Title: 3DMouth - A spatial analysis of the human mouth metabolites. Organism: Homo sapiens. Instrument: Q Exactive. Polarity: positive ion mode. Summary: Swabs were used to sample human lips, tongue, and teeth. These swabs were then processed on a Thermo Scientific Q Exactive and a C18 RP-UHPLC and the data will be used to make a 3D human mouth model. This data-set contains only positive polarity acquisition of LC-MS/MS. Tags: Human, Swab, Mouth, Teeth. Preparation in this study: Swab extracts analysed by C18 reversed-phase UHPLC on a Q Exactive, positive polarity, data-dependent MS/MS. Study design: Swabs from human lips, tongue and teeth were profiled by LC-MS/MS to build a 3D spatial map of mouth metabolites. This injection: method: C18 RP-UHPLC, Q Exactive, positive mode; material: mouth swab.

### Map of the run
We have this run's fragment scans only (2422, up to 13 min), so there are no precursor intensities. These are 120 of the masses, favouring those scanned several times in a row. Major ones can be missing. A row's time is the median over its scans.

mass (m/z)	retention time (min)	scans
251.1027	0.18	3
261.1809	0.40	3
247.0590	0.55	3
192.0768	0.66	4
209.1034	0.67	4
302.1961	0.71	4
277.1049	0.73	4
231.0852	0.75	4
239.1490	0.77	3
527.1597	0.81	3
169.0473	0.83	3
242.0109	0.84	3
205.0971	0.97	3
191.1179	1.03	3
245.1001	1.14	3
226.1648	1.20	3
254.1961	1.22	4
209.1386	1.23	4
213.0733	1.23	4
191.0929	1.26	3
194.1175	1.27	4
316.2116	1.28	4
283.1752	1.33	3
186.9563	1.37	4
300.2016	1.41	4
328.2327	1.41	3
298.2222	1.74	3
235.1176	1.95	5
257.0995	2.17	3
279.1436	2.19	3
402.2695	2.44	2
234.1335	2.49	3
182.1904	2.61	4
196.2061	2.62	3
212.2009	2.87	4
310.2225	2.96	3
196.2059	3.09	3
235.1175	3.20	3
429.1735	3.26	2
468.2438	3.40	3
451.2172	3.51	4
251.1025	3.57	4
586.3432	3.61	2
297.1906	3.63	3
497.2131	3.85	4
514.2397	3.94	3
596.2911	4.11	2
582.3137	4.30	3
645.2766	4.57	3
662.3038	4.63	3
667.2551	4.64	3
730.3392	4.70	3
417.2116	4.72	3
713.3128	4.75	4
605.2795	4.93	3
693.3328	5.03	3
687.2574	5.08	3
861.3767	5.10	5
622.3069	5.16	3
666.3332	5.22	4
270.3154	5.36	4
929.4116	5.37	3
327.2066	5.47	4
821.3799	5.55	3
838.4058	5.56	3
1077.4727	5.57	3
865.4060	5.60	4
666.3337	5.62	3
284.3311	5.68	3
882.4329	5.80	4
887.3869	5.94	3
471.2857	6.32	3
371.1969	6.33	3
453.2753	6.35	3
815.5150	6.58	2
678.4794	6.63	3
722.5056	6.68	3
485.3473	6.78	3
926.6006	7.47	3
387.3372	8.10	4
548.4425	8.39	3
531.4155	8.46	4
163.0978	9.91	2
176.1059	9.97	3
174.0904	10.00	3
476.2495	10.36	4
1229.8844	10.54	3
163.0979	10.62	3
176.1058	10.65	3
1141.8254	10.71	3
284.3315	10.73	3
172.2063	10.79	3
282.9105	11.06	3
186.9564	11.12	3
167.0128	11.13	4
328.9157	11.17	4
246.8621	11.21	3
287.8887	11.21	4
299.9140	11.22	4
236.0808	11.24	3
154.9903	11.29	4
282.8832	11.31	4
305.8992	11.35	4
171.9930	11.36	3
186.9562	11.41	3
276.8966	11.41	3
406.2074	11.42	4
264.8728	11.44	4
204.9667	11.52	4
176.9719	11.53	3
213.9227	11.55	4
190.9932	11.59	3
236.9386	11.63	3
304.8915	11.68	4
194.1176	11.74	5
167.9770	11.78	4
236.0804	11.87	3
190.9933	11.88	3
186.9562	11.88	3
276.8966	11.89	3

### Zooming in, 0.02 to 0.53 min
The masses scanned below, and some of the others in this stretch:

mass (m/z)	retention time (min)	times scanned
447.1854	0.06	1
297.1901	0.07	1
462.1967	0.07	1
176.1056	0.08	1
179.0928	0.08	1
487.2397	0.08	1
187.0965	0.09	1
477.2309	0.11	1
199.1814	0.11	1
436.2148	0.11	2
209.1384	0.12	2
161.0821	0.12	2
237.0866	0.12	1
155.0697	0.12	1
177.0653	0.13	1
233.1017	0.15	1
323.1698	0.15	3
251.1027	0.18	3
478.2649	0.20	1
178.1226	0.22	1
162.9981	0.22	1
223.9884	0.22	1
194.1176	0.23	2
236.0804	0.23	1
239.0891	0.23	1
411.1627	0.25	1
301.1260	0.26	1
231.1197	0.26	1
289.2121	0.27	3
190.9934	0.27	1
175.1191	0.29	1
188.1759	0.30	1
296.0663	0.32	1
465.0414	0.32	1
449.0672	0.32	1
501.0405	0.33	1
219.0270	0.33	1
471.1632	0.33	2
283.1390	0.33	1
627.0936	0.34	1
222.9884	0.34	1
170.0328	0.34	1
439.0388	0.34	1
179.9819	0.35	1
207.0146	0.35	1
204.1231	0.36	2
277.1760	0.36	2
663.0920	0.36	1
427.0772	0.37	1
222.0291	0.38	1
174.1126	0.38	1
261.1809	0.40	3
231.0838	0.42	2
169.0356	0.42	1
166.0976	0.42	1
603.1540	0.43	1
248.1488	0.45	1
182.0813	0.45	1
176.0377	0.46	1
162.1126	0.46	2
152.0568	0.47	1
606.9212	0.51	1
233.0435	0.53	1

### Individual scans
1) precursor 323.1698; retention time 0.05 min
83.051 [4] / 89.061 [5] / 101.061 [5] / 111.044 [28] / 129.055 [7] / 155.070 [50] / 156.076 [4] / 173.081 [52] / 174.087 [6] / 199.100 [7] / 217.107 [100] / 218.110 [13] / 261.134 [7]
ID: Ion formula C14H27O8+; adduct and structure open. Confidence 0.98. Likely class: Fatty Acyls.
Assigned peaks:
83.051: C5H7O+
89.061: C4H9O2+
101.061: C5H9O2+
111.044: C6H7O2+
129.055: C6H9O3+
261.134: C12H21O6+ (C2H6O2 lost)

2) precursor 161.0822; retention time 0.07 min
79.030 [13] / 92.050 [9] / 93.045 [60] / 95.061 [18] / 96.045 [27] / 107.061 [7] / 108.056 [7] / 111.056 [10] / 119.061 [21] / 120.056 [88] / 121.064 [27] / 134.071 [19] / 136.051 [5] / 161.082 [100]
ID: Ion formula C8H9N4+; adduct and structure open. Confidence 1.00.
Assigned peaks:
79.030: C4H3N2+ (C4H6N2 lost)
92.050: C6H6N+ (C2H3N3 lost)
93.045: C5H5N2+ (C3H4N2 lost)
95.061: C5H7N2+ (C3H2N2 lost)
107.061: C6H7N2+ (C2H2N2 lost)
108.056: C5H6N3+ (C3H3N lost)
119.061: C7H7N2+ (CH2N2 lost)
120.056: C6H6N3+ (C2H3N lost)
134.071: C7H8N3+ (HCN lost)
161.082: precursor

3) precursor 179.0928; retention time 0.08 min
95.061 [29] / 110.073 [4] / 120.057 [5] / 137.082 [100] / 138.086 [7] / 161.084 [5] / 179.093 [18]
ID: Ion C8H11N4O+, likely [M+H]+ of C8H10N4O; structure open. Confidence 0.91.
Assigned peaks:
95.061: C5H7N2+ (C3H4N2O lost)
137.082: C6H9N4+ (C2H2O lost)
161.084: C8H9N4+ (H2O lost)
179.093: precursor

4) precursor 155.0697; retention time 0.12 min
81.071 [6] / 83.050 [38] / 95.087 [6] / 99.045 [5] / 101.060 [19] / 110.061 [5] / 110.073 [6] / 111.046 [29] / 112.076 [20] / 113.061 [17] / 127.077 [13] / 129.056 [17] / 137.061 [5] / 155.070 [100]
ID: Ion formula C8H11O3+; adduct and structure open. Possibly formed in the source. Confidence 0.91.
Assigned peaks:
81.071: C6H9+ (C2H2O3 lost)
83.050: C5H7O+ (C3H4O2 lost)
99.045: C5H7O2+ (C3H4O lost)
101.060: C5H9O2+ (C3H2O lost)
111.046: C6H7O2+ (C2H4O lost)
113.061: C6H9O2+ (C2H2O lost)
127.077: C7H11O2+ (CO lost)
129.056: C6H9O3+ (C2H2 lost)
137.061: C8H9O2+ (H2O lost)

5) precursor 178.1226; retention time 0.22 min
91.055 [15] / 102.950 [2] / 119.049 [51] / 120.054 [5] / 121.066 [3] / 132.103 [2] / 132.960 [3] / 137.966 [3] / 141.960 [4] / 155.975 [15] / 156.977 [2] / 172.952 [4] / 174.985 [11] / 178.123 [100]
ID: Best ion formula, uncertain: C11H16NO+. Confidence 0.87.
Assigned peaks:
91.055: C7H7+ (C4H9NO lost)
119.049: C8H7O+ (C3H9N lost)
121.066: C8H9O+ (C3H7N lost)
178.123: precursor

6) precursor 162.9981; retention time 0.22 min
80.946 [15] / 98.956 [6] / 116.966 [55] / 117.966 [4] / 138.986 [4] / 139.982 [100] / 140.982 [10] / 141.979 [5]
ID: Reads as inorganic or metal-containing ion. Confidence 0.80.

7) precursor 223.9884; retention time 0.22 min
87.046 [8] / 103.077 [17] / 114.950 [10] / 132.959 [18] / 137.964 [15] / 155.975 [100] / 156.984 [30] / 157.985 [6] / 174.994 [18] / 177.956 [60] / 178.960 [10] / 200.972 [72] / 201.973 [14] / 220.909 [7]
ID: Reads as inorganic or metal-containing ion. Confidence 0.80.

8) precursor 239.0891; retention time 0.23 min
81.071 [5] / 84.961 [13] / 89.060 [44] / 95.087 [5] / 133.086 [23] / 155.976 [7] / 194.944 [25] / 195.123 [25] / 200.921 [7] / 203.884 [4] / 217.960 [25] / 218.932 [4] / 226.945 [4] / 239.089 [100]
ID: Best ion formula, uncertain: C10H16NaO5+. This ion alone may not settle the call.

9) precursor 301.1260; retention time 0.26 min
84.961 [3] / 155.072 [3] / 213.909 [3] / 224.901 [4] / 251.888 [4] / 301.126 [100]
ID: Best ion formula, uncertain: C12H22NaO7+. This scan alone may not settle the call.

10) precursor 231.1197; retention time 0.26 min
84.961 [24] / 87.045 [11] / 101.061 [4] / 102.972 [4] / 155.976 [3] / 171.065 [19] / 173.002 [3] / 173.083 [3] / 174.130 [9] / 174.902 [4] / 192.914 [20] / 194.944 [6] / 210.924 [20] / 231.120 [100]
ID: Best ion formula, uncertain: C9H20NaO5+. This scan alone may not settle the call.

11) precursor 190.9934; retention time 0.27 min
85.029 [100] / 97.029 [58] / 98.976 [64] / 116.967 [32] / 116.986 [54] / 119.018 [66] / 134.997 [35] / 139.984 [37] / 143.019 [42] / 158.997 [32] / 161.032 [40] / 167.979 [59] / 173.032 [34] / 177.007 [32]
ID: Reads as inorganic or metal-containing ion. This scan alone may not settle the call. Confidence 0.78.

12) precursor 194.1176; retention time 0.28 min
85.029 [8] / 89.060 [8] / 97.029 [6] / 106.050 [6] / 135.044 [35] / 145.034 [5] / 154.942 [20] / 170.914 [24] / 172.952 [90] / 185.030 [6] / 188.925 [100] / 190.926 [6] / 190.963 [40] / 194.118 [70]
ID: Ion formula C11H16NO2+; adduct and structure open. This scan alone may not settle the call. Much of the strong signal is not assigned to this ion.

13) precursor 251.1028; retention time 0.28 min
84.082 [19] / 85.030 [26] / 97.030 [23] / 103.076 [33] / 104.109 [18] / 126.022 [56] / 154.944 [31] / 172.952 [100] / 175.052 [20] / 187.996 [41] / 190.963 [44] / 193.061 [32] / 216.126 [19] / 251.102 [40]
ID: By mass alone: 104.109 C5H14NO+, 85.030 C4H5O2+, 84.082 C5H10N+. Commonly read as 104.109 (choline), 84.082 (lysine or pipecolate immonium), though other structures fit.

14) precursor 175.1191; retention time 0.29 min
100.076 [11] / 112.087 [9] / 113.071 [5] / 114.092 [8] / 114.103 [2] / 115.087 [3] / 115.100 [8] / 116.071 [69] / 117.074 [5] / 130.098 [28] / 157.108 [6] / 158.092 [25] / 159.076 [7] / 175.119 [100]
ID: Likely Arginine, NC(N)=NCCCC(N)C(=O)O (C6H14N4O2, [M+H]+). Confidence 0.74. Likely class: Carboxylic acids and derivatives.
Assigned peaks:
100.076: C5H10NO+ (CH5N3O lost)
112.087: C5H10N3+ (CH5NO2 lost)
113.071: C5H9N2O+ (CH6N2O lost)
115.087: C5H11N2O+ (CH4N2O lost)
116.071: C5H10NO2+ (piece *CCCC(N)C(=O)O)
130.098: C5H12N3O+ (CH3NO lost)
157.108: C6H13N4O+ (H2O lost)
158.092: C6H12N3O2+ (NH3 lost)
175.119: precursor
Candidates for C6H14N4O2 [M+H]+, with the chance of each:
Arginine, NC(N)=NCCCC(N)C(=O)O 0.74
other 0.26

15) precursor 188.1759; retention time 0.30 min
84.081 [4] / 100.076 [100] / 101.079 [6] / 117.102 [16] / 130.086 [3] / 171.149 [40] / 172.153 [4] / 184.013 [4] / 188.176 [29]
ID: [M+H]+ of C9H21N3O; probably N1-Acetylspermidine, CC(=O)NCCCNCCCCN or a near isomer. Confidence 0.76. Likely class: Carboximidic acids and derivatives.
Assigned peaks:
100.076: C5H10NO+ (C4H12N2 lost)
117.102: C5H13N2O+ (C4H9N lost)
171.149: C9H19N2O+ (NH3 lost)
188.176: precursor
Candidates for C9H21N3O [M+H]+, with the chance of each:
N1-Acetylspermidine, CC(=O)NCCCNCCCCN 0.38
N8-Acetylspermidine, CC(=O)NCCCCNCCCN 0.04
other 0.58

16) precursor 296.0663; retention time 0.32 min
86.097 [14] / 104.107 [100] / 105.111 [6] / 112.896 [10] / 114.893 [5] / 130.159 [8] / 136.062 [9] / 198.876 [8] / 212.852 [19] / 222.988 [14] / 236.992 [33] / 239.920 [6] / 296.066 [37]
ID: Likely Glycero-3-phosphocholine, C[N+](C)(C)CCOP(=O)([O-])OCC(O)CO (C8H20NO6P, [M+K]+). Confidence 0.74.
Assigned peaks:
86.097: C5H12N+
104.107: C5H14NO+ choline
236.992: C5H11KO6P+ (piece *CCOP(=O)([O-])OCC(O)CO)
296.066: precursor
Candidates for C8H20NO6P [M+K]+, with the chance of each:
Glycero-3-phosphocholine, C[N+](C)(C)CCOP(=O)([O-])OCC(O)CO 0.74
other 0.26

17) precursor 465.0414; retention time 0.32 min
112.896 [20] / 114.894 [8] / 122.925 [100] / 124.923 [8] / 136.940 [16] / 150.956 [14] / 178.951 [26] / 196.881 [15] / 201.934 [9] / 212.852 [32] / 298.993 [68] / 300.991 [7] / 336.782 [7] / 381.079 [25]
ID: Reads as inorganic or metal-containing ion. Confidence 0.80.

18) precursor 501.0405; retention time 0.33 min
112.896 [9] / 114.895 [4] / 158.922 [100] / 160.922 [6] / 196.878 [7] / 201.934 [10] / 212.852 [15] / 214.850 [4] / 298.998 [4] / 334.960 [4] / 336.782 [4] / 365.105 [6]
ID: Reads as inorganic or metal-containing ion. Confidence 0.80.

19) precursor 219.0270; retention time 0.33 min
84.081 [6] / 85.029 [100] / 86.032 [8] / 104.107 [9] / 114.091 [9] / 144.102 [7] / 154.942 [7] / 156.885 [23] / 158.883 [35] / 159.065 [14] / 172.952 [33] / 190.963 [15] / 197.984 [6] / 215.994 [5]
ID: By mass alone: 85.029 C4H5O2+.

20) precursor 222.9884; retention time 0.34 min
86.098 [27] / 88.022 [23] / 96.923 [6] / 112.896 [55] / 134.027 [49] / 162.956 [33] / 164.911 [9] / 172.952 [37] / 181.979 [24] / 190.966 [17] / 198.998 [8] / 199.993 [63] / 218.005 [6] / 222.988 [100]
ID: Reads as inorganic or metal-containing ion. This scan alone may not settle the call. Confidence 0.78.

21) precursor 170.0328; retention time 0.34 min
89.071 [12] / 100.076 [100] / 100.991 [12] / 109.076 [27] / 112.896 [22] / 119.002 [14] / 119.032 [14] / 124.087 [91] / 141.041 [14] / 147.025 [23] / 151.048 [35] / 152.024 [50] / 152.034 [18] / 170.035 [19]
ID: Mass differences fit H2O to 152.024. By mass alone: 89.071 C3H9N2O+.

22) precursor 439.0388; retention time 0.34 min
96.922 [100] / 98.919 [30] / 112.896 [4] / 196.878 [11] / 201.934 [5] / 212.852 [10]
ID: Reads as inorganic or metal-containing ion. Confidence 0.80.

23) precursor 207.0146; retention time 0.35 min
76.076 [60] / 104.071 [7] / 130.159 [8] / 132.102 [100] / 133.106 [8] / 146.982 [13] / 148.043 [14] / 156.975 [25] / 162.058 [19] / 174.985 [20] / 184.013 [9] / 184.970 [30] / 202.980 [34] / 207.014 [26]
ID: Unknown.

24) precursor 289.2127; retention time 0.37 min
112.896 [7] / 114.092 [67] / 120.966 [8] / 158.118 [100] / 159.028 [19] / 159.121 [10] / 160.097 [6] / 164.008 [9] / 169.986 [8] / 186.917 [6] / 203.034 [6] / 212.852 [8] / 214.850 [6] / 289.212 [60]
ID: Ion C14H29N2O4+, likely [M+H]+ of C14H28N2O4; structure open. Confidence 0.77.
Assigned peaks:
114.092: C6H12NO+
158.118: C8H16NO2+
160.097: C7H14NO3+
289.212: precursor

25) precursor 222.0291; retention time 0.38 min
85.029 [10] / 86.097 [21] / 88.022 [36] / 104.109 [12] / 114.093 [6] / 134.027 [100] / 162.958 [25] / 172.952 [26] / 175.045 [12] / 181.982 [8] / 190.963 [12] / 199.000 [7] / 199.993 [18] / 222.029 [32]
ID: Best ion formula, uncertain: C5H14KNO4P+. This spectrum alone may not be enough to confirm it.

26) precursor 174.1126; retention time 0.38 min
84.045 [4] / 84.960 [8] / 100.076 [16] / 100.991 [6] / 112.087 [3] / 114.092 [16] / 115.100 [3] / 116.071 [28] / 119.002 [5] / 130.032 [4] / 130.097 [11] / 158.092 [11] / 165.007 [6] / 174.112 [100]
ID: Ion formula C8H16NO3+; adduct and structure open. Confidence 1.00.
Assigned peaks:
84.045: C4H6NO+ (C4H10O2 lost)
100.076: C5H10NO+ (C3H6O2 lost)
114.092: C6H12NO+ (C2H4O2 lost)
116.071: C5H10NO2+ (C3H6O lost)
174.112: precursor
Candidates for C8H15NO3 [M+H]+, with the chance of each:
CC(=O)CC(C)NC(C)C(=O)O 0.12
other 0.88

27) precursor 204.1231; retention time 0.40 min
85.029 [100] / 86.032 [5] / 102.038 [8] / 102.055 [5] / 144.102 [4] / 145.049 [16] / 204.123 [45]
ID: Ion formula C9H18NO4+; adduct and structure open. Confidence 1.00.
Assigned peaks:
85.029: C4H5O2+
102.055: C4H8NO2+
144.102: C7H14NO2+ (C2H4O2 lost)
145.049: C6H9O4+ (C3H9N lost)
204.123: precursor

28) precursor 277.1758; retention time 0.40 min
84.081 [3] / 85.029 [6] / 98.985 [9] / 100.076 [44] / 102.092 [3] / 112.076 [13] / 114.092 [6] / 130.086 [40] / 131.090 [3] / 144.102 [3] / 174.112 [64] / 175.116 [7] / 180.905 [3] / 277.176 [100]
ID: Ion C12H25N2O5+, likely [M+H]+ of C12H24N2O5; structure open. Confidence 0.91.
Assigned peaks:
84.081: C5H10N+
85.029: C4H5O2+
100.076: C5H10NO+
102.092: C5H12NO+
112.076: C6H10NO+
114.092: C6H12NO+
130.086: C6H12NO2+
144.102: C7H14NO2+
174.112: C8H16NO3+
277.176: precursor
Candidates for C12H24N2O5 [M+H]+, with the chance of each:
[O-][N+]1(CCOCC[N+]2([O-])CCOCC2)CCOCC1 (in silico) 0.15
4-[2-(2-morpholin-4-yloxyethoxy)ethoxy]morpholine, C(CON1CCOCC1)OCCON1CCOCC1 0.04
other 0.81

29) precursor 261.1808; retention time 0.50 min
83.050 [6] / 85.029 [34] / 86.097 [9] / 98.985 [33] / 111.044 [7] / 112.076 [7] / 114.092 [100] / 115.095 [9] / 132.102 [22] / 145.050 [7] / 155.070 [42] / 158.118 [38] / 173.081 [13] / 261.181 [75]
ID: Best ion formula, uncertain: C12H25N2O4+. Confidence 0.82.
Assigned peaks:
83.050: C5H7O+
85.029: C4H5O2+
86.097: C5H12N+
111.044: C6H7O2+
112.076: C6H10NO+
114.092: C6H12NO+
132.102: C6H14NO2+
145.050: C6H9O4+
158.118: C8H16NO2+
261.181: precursor

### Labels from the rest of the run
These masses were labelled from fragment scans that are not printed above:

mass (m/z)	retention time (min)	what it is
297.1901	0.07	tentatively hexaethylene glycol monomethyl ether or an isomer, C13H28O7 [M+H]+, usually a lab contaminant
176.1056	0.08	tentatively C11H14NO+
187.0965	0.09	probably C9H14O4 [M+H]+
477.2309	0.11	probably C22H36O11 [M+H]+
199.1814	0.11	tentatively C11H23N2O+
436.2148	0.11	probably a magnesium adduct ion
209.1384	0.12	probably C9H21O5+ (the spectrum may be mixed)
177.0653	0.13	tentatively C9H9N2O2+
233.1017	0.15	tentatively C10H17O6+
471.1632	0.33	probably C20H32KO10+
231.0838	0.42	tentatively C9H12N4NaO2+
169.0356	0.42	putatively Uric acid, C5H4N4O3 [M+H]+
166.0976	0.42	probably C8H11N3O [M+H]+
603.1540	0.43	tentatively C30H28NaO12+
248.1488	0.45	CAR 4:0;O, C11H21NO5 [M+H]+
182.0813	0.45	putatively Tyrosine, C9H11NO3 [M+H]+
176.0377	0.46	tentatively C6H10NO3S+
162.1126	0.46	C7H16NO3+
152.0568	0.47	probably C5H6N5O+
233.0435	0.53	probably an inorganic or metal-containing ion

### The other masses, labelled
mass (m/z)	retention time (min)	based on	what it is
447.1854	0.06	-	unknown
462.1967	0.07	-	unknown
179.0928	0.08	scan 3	probably C8H10N4O [M+H]+
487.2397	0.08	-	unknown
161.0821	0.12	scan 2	C8H9N4+
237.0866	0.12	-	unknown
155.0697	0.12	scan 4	C8H11O3+
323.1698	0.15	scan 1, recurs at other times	C14H27O8+ (perhaps background, or a peak's tail)
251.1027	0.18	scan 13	unknown
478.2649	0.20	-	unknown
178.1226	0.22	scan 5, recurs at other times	tentatively C11H16NO+ (perhaps background, or a peak's tail)
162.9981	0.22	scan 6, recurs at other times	probably an inorganic or metal-containing ion (perhaps background, or a peak's tail)
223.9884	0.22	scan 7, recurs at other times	probably an inorganic or metal-containing ion (perhaps background, or a peak's tail)
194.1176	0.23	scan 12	probably C11H16NO2+ (the spectrum may be mixed)
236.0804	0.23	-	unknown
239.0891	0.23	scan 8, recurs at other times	tentatively C10H16NaO5+ (perhaps background, or a peak's tail)
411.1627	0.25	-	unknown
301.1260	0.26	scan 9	tentatively C12H22NaO7+
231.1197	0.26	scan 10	tentatively C9H20NaO5+
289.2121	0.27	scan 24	probably C14H28N2O4 [M+H]+
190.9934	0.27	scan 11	probably an inorganic or metal-containing ion
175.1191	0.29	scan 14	likely Arginine, C6H14N4O2 [M+H]+
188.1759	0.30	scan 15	likely N1-Acetylspermidine or an isomer, C9H21N3O [M+H]+
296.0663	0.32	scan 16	likely Glycero-3-phosphocholine, C8H20NO6P [M+K]+
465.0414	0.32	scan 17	probably an inorganic or metal-containing ion
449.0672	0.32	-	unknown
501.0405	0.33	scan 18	probably an inorganic or metal-containing ion
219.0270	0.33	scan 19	unknown
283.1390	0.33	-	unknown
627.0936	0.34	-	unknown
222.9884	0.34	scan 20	probably an inorganic or metal-containing ion
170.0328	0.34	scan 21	unknown
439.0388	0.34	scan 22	probably an inorganic or metal-containing ion
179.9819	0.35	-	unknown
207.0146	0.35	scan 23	unknown
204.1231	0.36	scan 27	C9H18NO4+
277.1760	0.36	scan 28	probably C12H24N2O5 [M+H]+
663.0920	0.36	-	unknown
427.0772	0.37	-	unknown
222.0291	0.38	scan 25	tentatively C5H14KNO4P+
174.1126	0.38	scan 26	C8H16NO3+
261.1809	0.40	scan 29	tentatively C12H25N2O4+
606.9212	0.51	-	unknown